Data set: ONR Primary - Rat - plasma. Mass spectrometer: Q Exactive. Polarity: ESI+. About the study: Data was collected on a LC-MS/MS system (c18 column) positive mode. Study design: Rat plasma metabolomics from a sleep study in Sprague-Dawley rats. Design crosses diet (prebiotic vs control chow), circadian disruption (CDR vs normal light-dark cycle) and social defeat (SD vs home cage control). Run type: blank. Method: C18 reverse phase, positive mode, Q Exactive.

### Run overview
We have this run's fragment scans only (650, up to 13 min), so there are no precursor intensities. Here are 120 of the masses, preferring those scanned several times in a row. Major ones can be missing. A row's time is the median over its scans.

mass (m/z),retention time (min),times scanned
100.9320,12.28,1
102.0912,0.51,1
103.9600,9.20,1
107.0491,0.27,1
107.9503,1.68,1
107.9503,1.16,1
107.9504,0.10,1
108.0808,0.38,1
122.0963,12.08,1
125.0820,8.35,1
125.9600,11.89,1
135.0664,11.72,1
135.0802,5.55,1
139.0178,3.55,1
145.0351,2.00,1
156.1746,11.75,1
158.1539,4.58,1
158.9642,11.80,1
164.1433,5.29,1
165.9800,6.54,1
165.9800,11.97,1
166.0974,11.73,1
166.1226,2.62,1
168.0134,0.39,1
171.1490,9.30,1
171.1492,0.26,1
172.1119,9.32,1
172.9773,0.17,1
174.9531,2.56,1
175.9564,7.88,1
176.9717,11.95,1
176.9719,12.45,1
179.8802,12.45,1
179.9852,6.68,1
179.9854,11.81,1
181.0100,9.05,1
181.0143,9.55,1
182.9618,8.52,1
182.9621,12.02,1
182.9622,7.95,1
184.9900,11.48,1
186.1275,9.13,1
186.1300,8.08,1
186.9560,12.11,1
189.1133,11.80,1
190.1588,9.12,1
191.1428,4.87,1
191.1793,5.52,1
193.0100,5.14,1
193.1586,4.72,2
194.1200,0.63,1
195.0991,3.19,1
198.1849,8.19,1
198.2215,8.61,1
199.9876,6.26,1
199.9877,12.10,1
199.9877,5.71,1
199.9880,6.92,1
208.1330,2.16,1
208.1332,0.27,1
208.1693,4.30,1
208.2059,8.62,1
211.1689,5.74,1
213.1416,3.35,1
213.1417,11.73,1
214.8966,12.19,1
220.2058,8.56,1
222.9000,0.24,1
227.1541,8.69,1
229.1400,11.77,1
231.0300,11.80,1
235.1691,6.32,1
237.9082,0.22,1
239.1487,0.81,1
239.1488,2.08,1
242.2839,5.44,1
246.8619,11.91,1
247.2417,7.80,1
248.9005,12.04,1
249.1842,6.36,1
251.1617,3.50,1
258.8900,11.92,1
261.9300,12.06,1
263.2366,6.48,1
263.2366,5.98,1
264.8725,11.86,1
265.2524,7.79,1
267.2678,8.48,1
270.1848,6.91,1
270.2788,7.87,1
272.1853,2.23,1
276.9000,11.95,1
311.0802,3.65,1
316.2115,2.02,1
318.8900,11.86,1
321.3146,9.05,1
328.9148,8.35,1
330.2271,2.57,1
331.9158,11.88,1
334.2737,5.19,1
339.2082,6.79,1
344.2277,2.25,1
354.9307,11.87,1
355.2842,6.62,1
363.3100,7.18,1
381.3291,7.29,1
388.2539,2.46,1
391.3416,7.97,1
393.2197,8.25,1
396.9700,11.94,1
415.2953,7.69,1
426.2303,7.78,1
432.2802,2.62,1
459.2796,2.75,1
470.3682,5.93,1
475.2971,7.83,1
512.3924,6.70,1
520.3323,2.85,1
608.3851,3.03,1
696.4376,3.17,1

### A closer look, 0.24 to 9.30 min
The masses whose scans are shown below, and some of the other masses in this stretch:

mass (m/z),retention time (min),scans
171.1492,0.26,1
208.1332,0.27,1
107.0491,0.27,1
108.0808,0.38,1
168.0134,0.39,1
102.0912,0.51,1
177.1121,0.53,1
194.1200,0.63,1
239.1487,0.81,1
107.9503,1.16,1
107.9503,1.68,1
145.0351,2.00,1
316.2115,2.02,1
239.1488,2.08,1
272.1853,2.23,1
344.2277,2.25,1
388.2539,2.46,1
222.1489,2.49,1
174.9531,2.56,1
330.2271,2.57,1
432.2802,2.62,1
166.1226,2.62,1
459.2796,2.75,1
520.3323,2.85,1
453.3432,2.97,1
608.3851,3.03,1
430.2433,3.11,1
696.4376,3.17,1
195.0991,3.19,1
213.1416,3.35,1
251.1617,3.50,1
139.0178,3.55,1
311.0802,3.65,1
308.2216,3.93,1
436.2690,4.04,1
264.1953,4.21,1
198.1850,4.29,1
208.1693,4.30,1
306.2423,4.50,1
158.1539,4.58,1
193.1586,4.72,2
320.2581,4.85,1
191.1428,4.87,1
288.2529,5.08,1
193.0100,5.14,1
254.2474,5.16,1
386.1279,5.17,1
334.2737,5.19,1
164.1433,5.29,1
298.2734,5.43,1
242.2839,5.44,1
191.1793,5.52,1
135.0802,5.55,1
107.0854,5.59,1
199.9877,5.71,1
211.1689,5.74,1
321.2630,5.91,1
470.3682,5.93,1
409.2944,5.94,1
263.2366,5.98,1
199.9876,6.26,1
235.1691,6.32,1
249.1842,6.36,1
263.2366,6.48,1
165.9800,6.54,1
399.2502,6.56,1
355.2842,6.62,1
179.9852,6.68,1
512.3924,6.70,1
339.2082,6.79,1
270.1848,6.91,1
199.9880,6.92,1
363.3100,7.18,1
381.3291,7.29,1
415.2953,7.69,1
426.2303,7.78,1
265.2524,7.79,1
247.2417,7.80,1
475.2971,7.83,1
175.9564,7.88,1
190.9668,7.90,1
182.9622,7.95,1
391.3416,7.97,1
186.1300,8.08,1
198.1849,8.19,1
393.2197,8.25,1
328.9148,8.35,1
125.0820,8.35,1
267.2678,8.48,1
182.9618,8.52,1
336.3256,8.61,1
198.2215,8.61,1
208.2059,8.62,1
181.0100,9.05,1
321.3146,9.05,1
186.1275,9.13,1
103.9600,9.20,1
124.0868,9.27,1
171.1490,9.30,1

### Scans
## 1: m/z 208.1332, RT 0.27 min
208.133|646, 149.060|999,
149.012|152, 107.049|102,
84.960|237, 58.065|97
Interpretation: Ion formula C12H18NO2+; adduct and structure open. (p = 1.00).
Annotated peaks: m/z 208.133 C12H18NO2+ precursor; m/z 149.060 C9H9O2+; m/z 107.049 C7H7O+; m/z 58.065 C3H8N+

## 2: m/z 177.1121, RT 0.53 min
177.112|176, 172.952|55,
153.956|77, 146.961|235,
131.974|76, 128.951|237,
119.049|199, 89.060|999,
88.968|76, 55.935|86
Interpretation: Ion formula C8H17O4+; adduct and structure open. (p = 0.98).
Annotated peaks: m/z 177.112 C8H17O4+ precursor; m/z 89.060 C4H9O2+

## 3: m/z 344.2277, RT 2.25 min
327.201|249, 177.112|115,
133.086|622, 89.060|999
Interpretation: Best structure, with high confidence: heptaethylene glycol, OCCOCCOCCOCCOCCOCCOCCO (C14H30O8, [M+NH4]+). (p = 0.96).
Candidates for C14H30O8 [M+NH4]+, with the chance of each: heptaethylene glycol, OCCOCCOCCOCCOCCOCCOCCO, p=0.96; other, p=0.04
Annotated peaks: m/z 327.201 C14H31O8+; m/z 177.112 C8H17O4+ (piece *CCOCCOCCOCCO); m/z 133.086 C6H13O3+ (piece *CCOCCOCCO); m/z 89.060 C4H9O2+ (piece *CCOCCO)

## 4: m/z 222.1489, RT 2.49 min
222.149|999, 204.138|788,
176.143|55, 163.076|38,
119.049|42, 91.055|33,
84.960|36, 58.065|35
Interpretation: Ion formula C13H20NO2+; adduct and structure open. (p = 0.99).
Annotated peaks: m/z 222.149 C13H20NO2+ precursor; m/z 204.138 C13H18NO+; m/z 176.143 C12H18N+; m/z 163.076 C10H11O2+; m/z 119.049 C8H7O+; m/z 91.055 C7H7+; m/z 58.065 C3H8N+

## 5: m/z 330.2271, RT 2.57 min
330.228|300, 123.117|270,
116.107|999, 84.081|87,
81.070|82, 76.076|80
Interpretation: Likely formula C17H31NO5 ([M+H]+, ion C17H32NO5+). (p = 0.97). Likely class: Fatty Acyls.
Candidates for C17H31NO5 [M+H]+, with the chance of each: COCCN1C(C)(C)CC(OC(=O)CCCC(=O)O)CC1(C)C (in silico), p=0.09; COCCN1C(C)(C)CC(OC(=O)CCC(=O)OC)CC1(C)C (in silico), p=0.06; other, p=0.85
Annotated peaks: m/z 330.228 C17H32NO5+ precursor; m/z 123.117 C9H15+; m/z 116.107 C6H14NO+; m/z 84.081 C5H10N+; m/z 81.070 C6H9+; m/z 76.076 C3H10NO+

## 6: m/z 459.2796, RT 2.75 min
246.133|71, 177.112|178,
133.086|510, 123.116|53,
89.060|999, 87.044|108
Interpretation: Best structure, with high confidence: decaethylene glycol, OCCOCCOCCOCCOCCOCCOCCOCCOCCOCCO (C20H42O11, [M+H]+). (p = 0.90). Likely class: Organooxygen compounds.
Candidates for C20H42O11 [M+H]+, with the chance of each: decaethylene glycol, OCCOCCOCCOCCOCCOCCOCCOCCOCCOCCO, p=0.90; other, p=0.10
Annotated peaks: m/z 177.112 C8H17O4+ (piece *CCOCCOCCOCCO); m/z 133.086 C6H13O3+ (piece *CCOCCOCCO); m/z 123.116 C9H15+; m/z 89.060 C4H9O2+ (piece *CCOCCO); m/z 87.044 C4H7O2+

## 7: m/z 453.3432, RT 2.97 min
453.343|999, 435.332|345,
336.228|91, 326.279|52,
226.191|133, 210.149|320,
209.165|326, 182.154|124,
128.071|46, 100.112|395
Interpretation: Ion formula C24H45N4O4+; adduct and structure open. (p = 1.00). Likely class: Lactams.
Annotated peaks: m/z 453.343 C24H45N4O4+ precursor; m/z 435.332 C24H43N4O3+; m/z 336.228 C18H30N3O3+; m/z 226.191 C12H24N3O+; m/z 210.149 C12H20NO2+; m/z 209.165 C12H21N2O+; m/z 182.154 C11H20NO+; m/z 128.071 C6H10NO2+; m/z 100.112 C6H14N+

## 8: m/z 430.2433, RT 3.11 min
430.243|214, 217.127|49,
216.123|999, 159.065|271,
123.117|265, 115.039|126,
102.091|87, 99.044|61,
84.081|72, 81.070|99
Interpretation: Ion formula C21H36NO8+; adduct and structure open. (p = 0.99). Likely class: Carboxylic acids and derivatives.
Annotated peaks: m/z 430.243 C21H36NO8+ precursor; m/z 216.123 C10H18NO4+; m/z 159.065 C7H11O4+; m/z 123.117 C9H15+; m/z 115.039 C5H7O3+; m/z 102.091 C5H12NO+; m/z 99.044 C5H7O2+; m/z 84.081 C5H10N+; m/z 81.070 C6H9+

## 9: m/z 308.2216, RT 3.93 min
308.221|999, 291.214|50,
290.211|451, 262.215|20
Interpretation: Likely formula C18H29NO3 ([M+H]+, ion C18H30NO3+). (p = 0.99).
Candidates for C18H29NO3 [M+H]+, with the chance of each: 1-hydroxy-12-(5-hydroxy-6-methylpyridin-2-yl)dodecan-6-one, Cc1nc(CCCCCCC(=O)CCCCCO)ccc1O, p=0.06; 12-(4-hydroxyanilino)dodecanoic acid, O=C(O)CCCCCCCCCCCNc1ccc(O)cc1, p=0.04; O=C(O)CC1(CN2CC3(CCCCC3)CC2=O)CCCCC1, p=0.03; other, p=0.87
Annotated peaks: m/z 308.221 C18H30NO3+ precursor; m/z 290.211 C18H28NO2+

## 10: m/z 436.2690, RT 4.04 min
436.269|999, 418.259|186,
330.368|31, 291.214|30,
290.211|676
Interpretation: Likely formula C24H37NO6 ([M+H]+, ion C24H38NO6+). (p = 0.75).
Annotated peaks: m/z 436.269 C24H38NO6+ precursor; m/z 418.259 C24H36NO5+; m/z 290.211 C18H28NO2+

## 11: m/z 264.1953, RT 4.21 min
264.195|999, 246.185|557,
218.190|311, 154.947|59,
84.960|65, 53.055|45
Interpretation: Likely formula C16H25NO2 ([M+H]+, ion C16H26NO2+). (p = 0.75).
Candidates for C16H25NO2 [M+H]+, with the chance of each: Fawcettimine, CC1CC2CC(=O)C3CCCN4CCCC23C4(O)C1, p=0.33; CC1CC(O)C23CCCN4CCCC42C(=O)CC3C1, p=0.11; Flabelliformine (Clavatine), CC1CC2CC(=O)C3(O)CCCN4CCCC2C43C1, p=0.08; other, p=0.48
Annotated peaks: m/z 264.195 C16H26NO2+ precursor; m/z 246.185 C16H24NO+; m/z 218.190 C15H24N+

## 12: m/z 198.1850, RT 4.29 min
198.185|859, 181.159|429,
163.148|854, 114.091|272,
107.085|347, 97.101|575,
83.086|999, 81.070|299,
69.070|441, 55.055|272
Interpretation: Ion formula C12H24NO+; adduct and structure open. (p = 1.00).
Annotated peaks: m/z 198.185 C12H24NO+ precursor; m/z 181.159 C12H21O+; m/z 163.148 C12H19+; m/z 114.091 C6H12NO+; m/z 107.085 C8H11+; m/z 97.101 C7H13+; m/z 83.086 C6H11+; m/z 81.070 C6H9+; m/z 69.070 C5H9+; m/z 55.055 C4H7+

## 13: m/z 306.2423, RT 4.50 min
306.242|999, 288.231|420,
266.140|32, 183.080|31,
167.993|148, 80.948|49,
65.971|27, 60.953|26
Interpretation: Ion formula C19H32NO2+; adduct and structure open. (p = 0.99).
Annotated peaks: m/z 306.242 C19H32NO2+ precursor; m/z 288.231 C19H30NO+

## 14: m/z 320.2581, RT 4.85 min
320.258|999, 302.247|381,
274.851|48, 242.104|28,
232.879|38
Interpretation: Ion formula C20H34NO2+; adduct and structure open. (p = 0.99).
Annotated peaks: m/z 320.258 C20H34NO2+ precursor; m/z 302.247 C20H32NO+

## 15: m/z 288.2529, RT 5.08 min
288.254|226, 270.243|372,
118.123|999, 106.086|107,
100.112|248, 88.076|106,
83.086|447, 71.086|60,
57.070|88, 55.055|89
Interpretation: Likely formula C16H33NO3 ([M+H]+, ion C16H34NO3+). (p = 0.96). Likely class: Fatty Acyls.
Annotated peaks: m/z 288.254 C16H34NO3+ precursor; m/z 270.243 C16H32NO2+; m/z 118.123 C6H16NO+; m/z 106.086 C4H12NO2+; m/z 100.112 C6H14N+; m/z 88.076 C4H10NO+; m/z 83.086 C6H11+; m/z 71.086 C5H11+; m/z 57.070 C4H9+; m/z 55.055 C4H7+

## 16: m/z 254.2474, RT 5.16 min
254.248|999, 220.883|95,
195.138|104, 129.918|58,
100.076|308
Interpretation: Ion formula C16H32NO+; adduct and structure open. (p = 0.90).
Annotated peaks: m/z 254.248 C16H32NO+ precursor; m/z 100.076 C5H10NO+

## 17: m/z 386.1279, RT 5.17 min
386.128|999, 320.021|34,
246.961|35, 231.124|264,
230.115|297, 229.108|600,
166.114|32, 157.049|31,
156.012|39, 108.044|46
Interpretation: Likely formula C18H19N5O3S ([M+H]+, ion C18H20N5O3S+). (p = 0.97).
Candidates for C18H19N5O3S [M+H]+, with the chance of each: Nc1ccc(S(=O)(=O)Nc2nc3ccccc3nc2N2CCOCC2)cc1, p=0.11; other, p=0.89
Annotated peaks: m/z 386.128 C18H20N5O3S+ precursor; m/z 231.124 C12H15N4O+; m/z 230.115 C12H14N4O+•; m/z 229.108 C12H13N4O+; m/z 156.012 C6H6NO2S+; m/z 108.044 C6H6NO+

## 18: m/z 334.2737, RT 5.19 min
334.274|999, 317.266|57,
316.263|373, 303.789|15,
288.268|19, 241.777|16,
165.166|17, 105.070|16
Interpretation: Ion formula C21H36NO2+; adduct and structure open. (p = 1.00).
Annotated peaks: m/z 334.274 C21H36NO2+ precursor; m/z 316.263 C21H34NO+; m/z 288.268 C20H34N+; m/z 105.070 C8H9+

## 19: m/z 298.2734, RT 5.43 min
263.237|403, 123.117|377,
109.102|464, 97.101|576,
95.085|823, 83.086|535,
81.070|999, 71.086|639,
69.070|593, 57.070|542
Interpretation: Ion formula C18H36NO2+; adduct and structure open. (p = 1.00).
Annotated peaks: m/z 263.237 C18H31O+; m/z 123.117 C9H15+; m/z 109.102 C8H13+; m/z 97.101 C7H13+; m/z 95.085 C7H11+; m/z 83.086 C6H11+; m/z 81.070 C6H9+; m/z 71.086 C5H11+; m/z 69.070 C5H9+; m/z 57.070 C4H9+

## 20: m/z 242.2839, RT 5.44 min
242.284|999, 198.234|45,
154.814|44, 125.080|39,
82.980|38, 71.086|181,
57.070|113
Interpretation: Ion formula C16H36N+; adduct and structure open. (p = 1.00). Likely class: Organonitrogen compounds.
Annotated peaks: m/z 242.284 C16H36N+ precursor; m/z 71.086 C5H11+; m/z 57.070 C4H9+

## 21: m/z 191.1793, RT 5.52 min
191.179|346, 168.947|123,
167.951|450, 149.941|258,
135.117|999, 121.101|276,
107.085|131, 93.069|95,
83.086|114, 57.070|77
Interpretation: Ion formula C14H23+; adduct and structure open. Another ion of the same compound would help confirm this. (p = 0.96).
Annotated peaks: m/z 191.179 C14H23+ precursor; m/z 135.117 C10H15+; m/z 121.101 C9H13+; m/z 107.085 C8H11+; m/z 93.069 C7H9+; m/z 83.086 C6H11+; m/z 57.070 C4H9+

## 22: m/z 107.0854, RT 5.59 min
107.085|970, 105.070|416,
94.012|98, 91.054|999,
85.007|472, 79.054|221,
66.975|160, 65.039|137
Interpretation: Ion formula C8H11+; adduct and structure open. (p = 1.00).
Candidates for C8H12O [M+H-H2O]+, with the chance of each: 2,5-dimethylcyclohexa-2,4-dien-1-ol, CC1=CC=C(C)C(O)C1, p=0.07; 1,5-dimethylcyclohexa-2,4-dien-1-ol, CC1=CC=CC(C)(O)C1, p=0.06; 1,4-dimethylcyclohexa-2,4-dien-1-ol, CC1=CCC(C)(O)C=C1, p=0.05; other, p=0.82
Annotated peaks: m/z 107.085 C8H11+ precursor; m/z 91.054 C7H7+; m/z 79.054 C6H7+; m/z 65.039 C5H5+

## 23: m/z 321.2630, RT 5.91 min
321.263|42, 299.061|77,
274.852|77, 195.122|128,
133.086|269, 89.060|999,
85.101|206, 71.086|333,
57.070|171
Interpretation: Likely formula C17H36O5 ([M+H]+, ion C17H37O5+). (p = 0.98). Likely class: Organooxygen compounds.
Annotated peaks: m/z 321.263 C17H37O5+ precursor; m/z 195.122 C8H19O5+; m/z 85.101 C6H13+; m/z 71.086 C5H11+; m/z 57.070 C4H9+

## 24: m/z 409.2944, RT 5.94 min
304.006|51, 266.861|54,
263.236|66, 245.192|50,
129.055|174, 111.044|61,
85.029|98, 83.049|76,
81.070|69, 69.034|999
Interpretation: Formula only (level 4): C24H40O5, [M+H]+.
Annotated peaks: m/z 263.236 C18H31O+; m/z 129.055 C6H9O3+; m/z 111.044 C6H7O2+; m/z 85.029 C4H5O2+; m/z 83.049 C5H7O+; m/z 81.070 C6H9+; m/z 69.034 C4H5O+

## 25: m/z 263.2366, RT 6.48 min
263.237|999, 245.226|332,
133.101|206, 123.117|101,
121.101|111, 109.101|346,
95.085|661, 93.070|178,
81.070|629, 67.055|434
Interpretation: Ion formula C18H31O+; adduct and structure open. (p = 1.00). Likely class: Fatty Acyls.
Annotated peaks: m/z 263.237 C18H31O+ precursor; m/z 245.226 C18H29+; m/z 133.101 C10H13+; m/z 123.117 C9H15+; m/z 121.101 C9H13+; m/z 109.101 C8H13+; m/z 95.085 C7H11+; m/z 93.070 C7H9+; m/z 81.070 C6H9+; m/z 67.055 C5H7+

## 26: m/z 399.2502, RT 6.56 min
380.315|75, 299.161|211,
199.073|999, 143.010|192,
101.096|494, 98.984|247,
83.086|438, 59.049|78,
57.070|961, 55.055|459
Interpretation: Ion formula C18H40O7P+; adduct and structure open. (p = 1.00). Likely class: Organic phosphoric acids and derivatives.
Annotated peaks: m/z 299.161 C12H28O6P+; m/z 199.073 C6H16O5P+; m/z 143.010 C2H8O5P+; m/z 101.096 C6H13O+; m/z 98.984 H4O4P+; m/z 83.086 C6H11+; m/z 59.049 C3H7O+; m/z 57.070 C4H9+; m/z 55.055 C4H7+

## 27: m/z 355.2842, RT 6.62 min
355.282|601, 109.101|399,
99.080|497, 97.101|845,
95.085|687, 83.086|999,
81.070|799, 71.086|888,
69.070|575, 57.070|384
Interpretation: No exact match. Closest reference: MG 16:1 ([M+H-H2O]+ 311.2581), shifted by +44.0262 (+C2H4O). Ion formula C21H39O4+. The link is tentative.
Annotated peaks: m/z 355.282 C21H39O4+ precursor; m/z 109.101 C8H13+; m/z 99.080 C6H11O+; m/z 97.101 C7H13+; m/z 95.085 C7H11+; m/z 83.086 C6H11+; m/z 81.070 C6H9+; m/z 71.086 C5H11+; m/z 69.070 C5H9+; m/z 57.070 C4H9+

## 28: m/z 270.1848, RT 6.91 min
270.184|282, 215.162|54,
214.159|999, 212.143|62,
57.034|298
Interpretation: Likely formula C18H23NO ([M+H]+, ion C18H24NO+). (p = 0.96).
Annotated peaks: m/z 270.184 C18H24NO+ precursor; m/z 214.159 C15H20N+; m/z 212.143 C15H18N+; m/z 57.034 C3H5O+

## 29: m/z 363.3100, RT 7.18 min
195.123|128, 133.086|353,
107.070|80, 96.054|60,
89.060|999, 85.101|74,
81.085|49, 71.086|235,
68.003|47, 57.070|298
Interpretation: Tentative: 3,6,9,12-Tetraoxatetracosan-1-ol (C20H42O5, [M+H]+), CCCCCCCCCCCCOCCOCCOCCOCCO, or a close isomer. Chain, branch and double-bond positions are not determined.
Annotated peaks: m/z 195.123 C8H19O5+; m/z 107.070 C4H11O3+; m/z 85.101 C6H13+; m/z 71.086 C5H11+; m/z 57.070 C4H9+

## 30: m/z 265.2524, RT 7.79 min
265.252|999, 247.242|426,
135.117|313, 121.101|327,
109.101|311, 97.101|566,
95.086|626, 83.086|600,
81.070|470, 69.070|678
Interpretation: Ion formula C18H33O+; adduct and structure open. (p = 1.00). Likely class: Fatty Acyls.
Annotated peaks: m/z 265.252 C18H33O+ precursor; m/z 247.242 C18H31+; m/z 135.117 C10H15+; m/z 121.101 C9H13+; m/z 109.101 C8H13+; m/z 97.101 C7H13+; m/z 95.086 C7H11+; m/z 83.086 C6H11+; m/z 81.070 C6H9+; m/z 69.070 C5H9+

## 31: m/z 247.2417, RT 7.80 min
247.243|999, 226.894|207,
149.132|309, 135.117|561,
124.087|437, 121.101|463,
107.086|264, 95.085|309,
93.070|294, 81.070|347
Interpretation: Ion formula C18H31+; adduct and structure open. (p = 1.00).
Annotated peaks: m/z 247.243 C18H31+ precursor; m/z 149.132 C11H17+; m/z 135.117 C10H15+; m/z 121.101 C9H13+; m/z 107.086 C8H11+; m/z 95.085 C7H11+; m/z 93.070 C7H9+; m/z 81.070 C6H9+

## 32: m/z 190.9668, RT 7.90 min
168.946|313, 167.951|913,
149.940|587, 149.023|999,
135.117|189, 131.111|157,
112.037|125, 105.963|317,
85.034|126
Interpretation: Reads as inorganic or metal-containing ion. (p = 0.80)

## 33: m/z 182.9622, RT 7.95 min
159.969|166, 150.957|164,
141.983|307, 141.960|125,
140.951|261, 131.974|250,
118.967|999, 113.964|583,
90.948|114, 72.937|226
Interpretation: Reads as inorganic or metal-containing ion. (p = 0.80)

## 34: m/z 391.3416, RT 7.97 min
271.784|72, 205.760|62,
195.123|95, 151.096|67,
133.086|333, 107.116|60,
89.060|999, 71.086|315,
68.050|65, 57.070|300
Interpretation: Tentatively 2-[2-[2-(2-tetradecoxyethoxy)ethoxy]ethoxy]ethanol, CCCCCCCCCCCCCCOCCOCCOCCOCCO or a related isomer (C22H46O5, [M+H]+). (p = 0.67).
Annotated peaks: m/z 195.123 C8H19O5+; m/z 151.096 C6H15O4+; m/z 71.086 C5H11+; m/z 57.070 C4H9+

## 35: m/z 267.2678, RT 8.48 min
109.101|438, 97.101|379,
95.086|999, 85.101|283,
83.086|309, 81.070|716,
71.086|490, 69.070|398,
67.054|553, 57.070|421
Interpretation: Ion formula C18H35O+; adduct and structure open. (p = 1.00). Likely class: Fatty Acyls.
Annotated peaks: m/z 109.101 C8H13+; m/z 97.101 C7H13+; m/z 95.086 C7H11+; m/z 85.101 C6H13+; m/z 83.086 C6H11+; m/z 81.070 C6H9+; m/z 71.086 C5H11+; m/z 69.070 C5H9+; m/z 67.054 C5H7+; m/z 57.070 C4H9+

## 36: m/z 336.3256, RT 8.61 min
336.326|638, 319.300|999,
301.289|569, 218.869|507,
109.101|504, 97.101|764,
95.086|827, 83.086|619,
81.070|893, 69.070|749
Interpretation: Likely formula C22H41NO ([M+H]+, ion C22H42NO+). (p = 0.90).
Annotated peaks: m/z 336.326 C22H42NO+ precursor; m/z 319.300 C22H39O+; m/z 301.289 C22H37+; m/z 109.101 C8H13+; m/z 97.101 C7H13+; m/z 95.086 C7H11+; m/z 83.086 C6H11+; m/z 81.070 C6H9+; m/z 69.070 C5H9+

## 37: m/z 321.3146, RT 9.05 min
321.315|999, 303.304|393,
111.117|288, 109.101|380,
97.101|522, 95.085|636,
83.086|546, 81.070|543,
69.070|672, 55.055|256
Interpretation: Ion formula C22H41O+; adduct and structure open. (p = 1.00). Likely class: Fatty Acyls.
Annotated peaks: m/z 321.315 C22H41O+ precursor; m/z 303.304 C22H39+; m/z 111.117 C8H15+; m/z 109.101 C8H13+; m/z 97.101 C7H13+; m/z 95.085 C7H11+; m/z 83.086 C6H11+; m/z 81.070 C6H9+; m/z 69.070 C5H9+; m/z 55.055 C4H7+

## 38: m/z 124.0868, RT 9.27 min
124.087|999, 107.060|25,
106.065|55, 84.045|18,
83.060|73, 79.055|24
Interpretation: Ion formula C6H10N3+; adduct and structure open. (p = 1.00).
Annotated peaks: m/z 124.087 C6H10N3+ precursor; m/z 107.060 C6H7N2+; m/z 83.060 C4H7N2+

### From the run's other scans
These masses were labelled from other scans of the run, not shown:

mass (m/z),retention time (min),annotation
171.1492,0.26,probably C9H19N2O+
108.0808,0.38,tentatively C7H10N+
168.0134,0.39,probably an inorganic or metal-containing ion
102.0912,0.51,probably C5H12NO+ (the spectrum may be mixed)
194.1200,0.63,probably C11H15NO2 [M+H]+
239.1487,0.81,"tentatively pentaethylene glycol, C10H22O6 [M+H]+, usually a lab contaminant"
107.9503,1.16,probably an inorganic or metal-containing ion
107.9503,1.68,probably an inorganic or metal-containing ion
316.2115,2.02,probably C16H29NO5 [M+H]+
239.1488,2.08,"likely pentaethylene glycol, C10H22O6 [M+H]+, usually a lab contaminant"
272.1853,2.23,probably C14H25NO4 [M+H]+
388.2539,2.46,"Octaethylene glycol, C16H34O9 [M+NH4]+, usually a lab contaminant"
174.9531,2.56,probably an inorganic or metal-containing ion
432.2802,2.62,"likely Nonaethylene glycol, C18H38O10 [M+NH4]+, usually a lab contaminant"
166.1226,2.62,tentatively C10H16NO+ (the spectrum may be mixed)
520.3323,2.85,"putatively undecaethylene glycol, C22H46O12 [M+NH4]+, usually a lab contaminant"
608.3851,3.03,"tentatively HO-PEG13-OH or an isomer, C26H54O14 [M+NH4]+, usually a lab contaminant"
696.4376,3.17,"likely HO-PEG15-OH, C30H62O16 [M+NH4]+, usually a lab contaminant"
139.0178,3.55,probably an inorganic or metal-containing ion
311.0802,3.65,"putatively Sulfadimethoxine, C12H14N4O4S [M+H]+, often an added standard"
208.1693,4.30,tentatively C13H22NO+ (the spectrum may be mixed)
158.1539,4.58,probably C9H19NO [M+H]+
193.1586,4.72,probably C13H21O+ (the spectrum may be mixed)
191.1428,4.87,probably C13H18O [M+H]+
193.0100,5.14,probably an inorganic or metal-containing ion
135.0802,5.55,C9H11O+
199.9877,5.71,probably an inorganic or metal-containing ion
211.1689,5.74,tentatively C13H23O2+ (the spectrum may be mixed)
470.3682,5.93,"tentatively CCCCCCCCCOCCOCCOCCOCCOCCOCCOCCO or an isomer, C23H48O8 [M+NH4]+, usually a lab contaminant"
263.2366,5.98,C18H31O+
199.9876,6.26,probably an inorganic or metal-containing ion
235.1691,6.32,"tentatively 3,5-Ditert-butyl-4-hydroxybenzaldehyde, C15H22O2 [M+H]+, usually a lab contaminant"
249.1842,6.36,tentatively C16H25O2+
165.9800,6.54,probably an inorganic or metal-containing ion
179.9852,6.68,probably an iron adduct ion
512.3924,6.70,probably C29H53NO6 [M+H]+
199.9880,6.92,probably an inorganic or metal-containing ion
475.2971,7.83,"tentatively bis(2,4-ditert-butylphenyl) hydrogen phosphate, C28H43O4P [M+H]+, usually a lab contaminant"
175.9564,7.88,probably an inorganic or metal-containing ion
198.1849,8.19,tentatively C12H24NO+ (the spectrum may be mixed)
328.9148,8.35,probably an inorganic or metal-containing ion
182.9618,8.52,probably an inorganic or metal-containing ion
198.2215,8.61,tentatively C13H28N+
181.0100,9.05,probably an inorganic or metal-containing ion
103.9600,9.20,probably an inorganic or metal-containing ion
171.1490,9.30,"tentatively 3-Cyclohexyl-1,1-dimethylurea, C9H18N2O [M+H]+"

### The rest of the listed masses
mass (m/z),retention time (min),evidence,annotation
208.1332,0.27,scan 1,C12H18NO2+
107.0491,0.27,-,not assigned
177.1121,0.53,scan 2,C8H17O4+
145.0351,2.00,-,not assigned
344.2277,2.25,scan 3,"heptaethylene glycol, C14H30O8 [M+NH4]+, usually a lab contaminant"
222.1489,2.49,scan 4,C13H20NO2+
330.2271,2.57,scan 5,probably C17H31NO5 [M+H]+
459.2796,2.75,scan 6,"decaethylene glycol, C20H42O11 [M+H]+, usually a lab contaminant"
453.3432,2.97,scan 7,C24H45N4O4+
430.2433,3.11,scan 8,C21H36NO8+
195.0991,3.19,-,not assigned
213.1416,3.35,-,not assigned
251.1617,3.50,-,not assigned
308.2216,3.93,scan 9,probably C18H29NO3 [M+H]+
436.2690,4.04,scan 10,probably C24H37NO6 [M+H]+
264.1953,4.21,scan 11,probably C16H25NO2 [M+H]+
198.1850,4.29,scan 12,C12H24NO+
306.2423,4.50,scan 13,C19H32NO2+
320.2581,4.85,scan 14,C20H34NO2+
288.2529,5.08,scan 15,probably C16H33NO3 [M+H]+
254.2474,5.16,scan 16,C16H32NO+
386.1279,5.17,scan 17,probably C18H19N5O3S [M+H]+
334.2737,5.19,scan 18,C21H36NO2+
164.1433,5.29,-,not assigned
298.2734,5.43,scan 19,C18H36NO2+
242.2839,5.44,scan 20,C16H36N+
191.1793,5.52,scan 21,probably C14H23+
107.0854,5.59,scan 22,C8H11+
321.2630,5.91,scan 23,probably C17H36O5 [M+H]+
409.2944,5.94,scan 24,probably C24H40O5 [M+H]+
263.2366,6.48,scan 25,C18H31O+
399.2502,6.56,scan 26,C18H40O7P+
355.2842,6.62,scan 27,C21H39O4+
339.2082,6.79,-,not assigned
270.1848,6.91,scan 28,probably C18H23NO [M+H]+
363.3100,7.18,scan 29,"tentatively 3,6,9,12-Tetraoxatetracosan-1-ol or an isomer, C20H42O5 [M+H]+, usually a lab contaminant"
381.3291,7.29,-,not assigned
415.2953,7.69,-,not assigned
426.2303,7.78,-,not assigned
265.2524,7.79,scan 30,C18H33O+
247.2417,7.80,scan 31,C18H31+
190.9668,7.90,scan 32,probably an inorganic or metal-containing ion
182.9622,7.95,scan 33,probably an inorganic or metal-containing ion
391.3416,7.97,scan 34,"tentatively 2-[2-[2-(2-tetradecoxyethoxy)ethoxy]ethoxy]ethanol or an isomer, C22H46O5 [M+H]+, usually a lab contaminant"
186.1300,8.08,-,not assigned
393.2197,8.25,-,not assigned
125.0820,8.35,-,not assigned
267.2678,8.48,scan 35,C18H35O+
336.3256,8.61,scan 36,probably C22H41NO [M+H]+
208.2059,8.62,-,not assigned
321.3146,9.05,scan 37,C22H41O+
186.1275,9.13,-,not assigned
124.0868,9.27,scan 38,C6H10N3+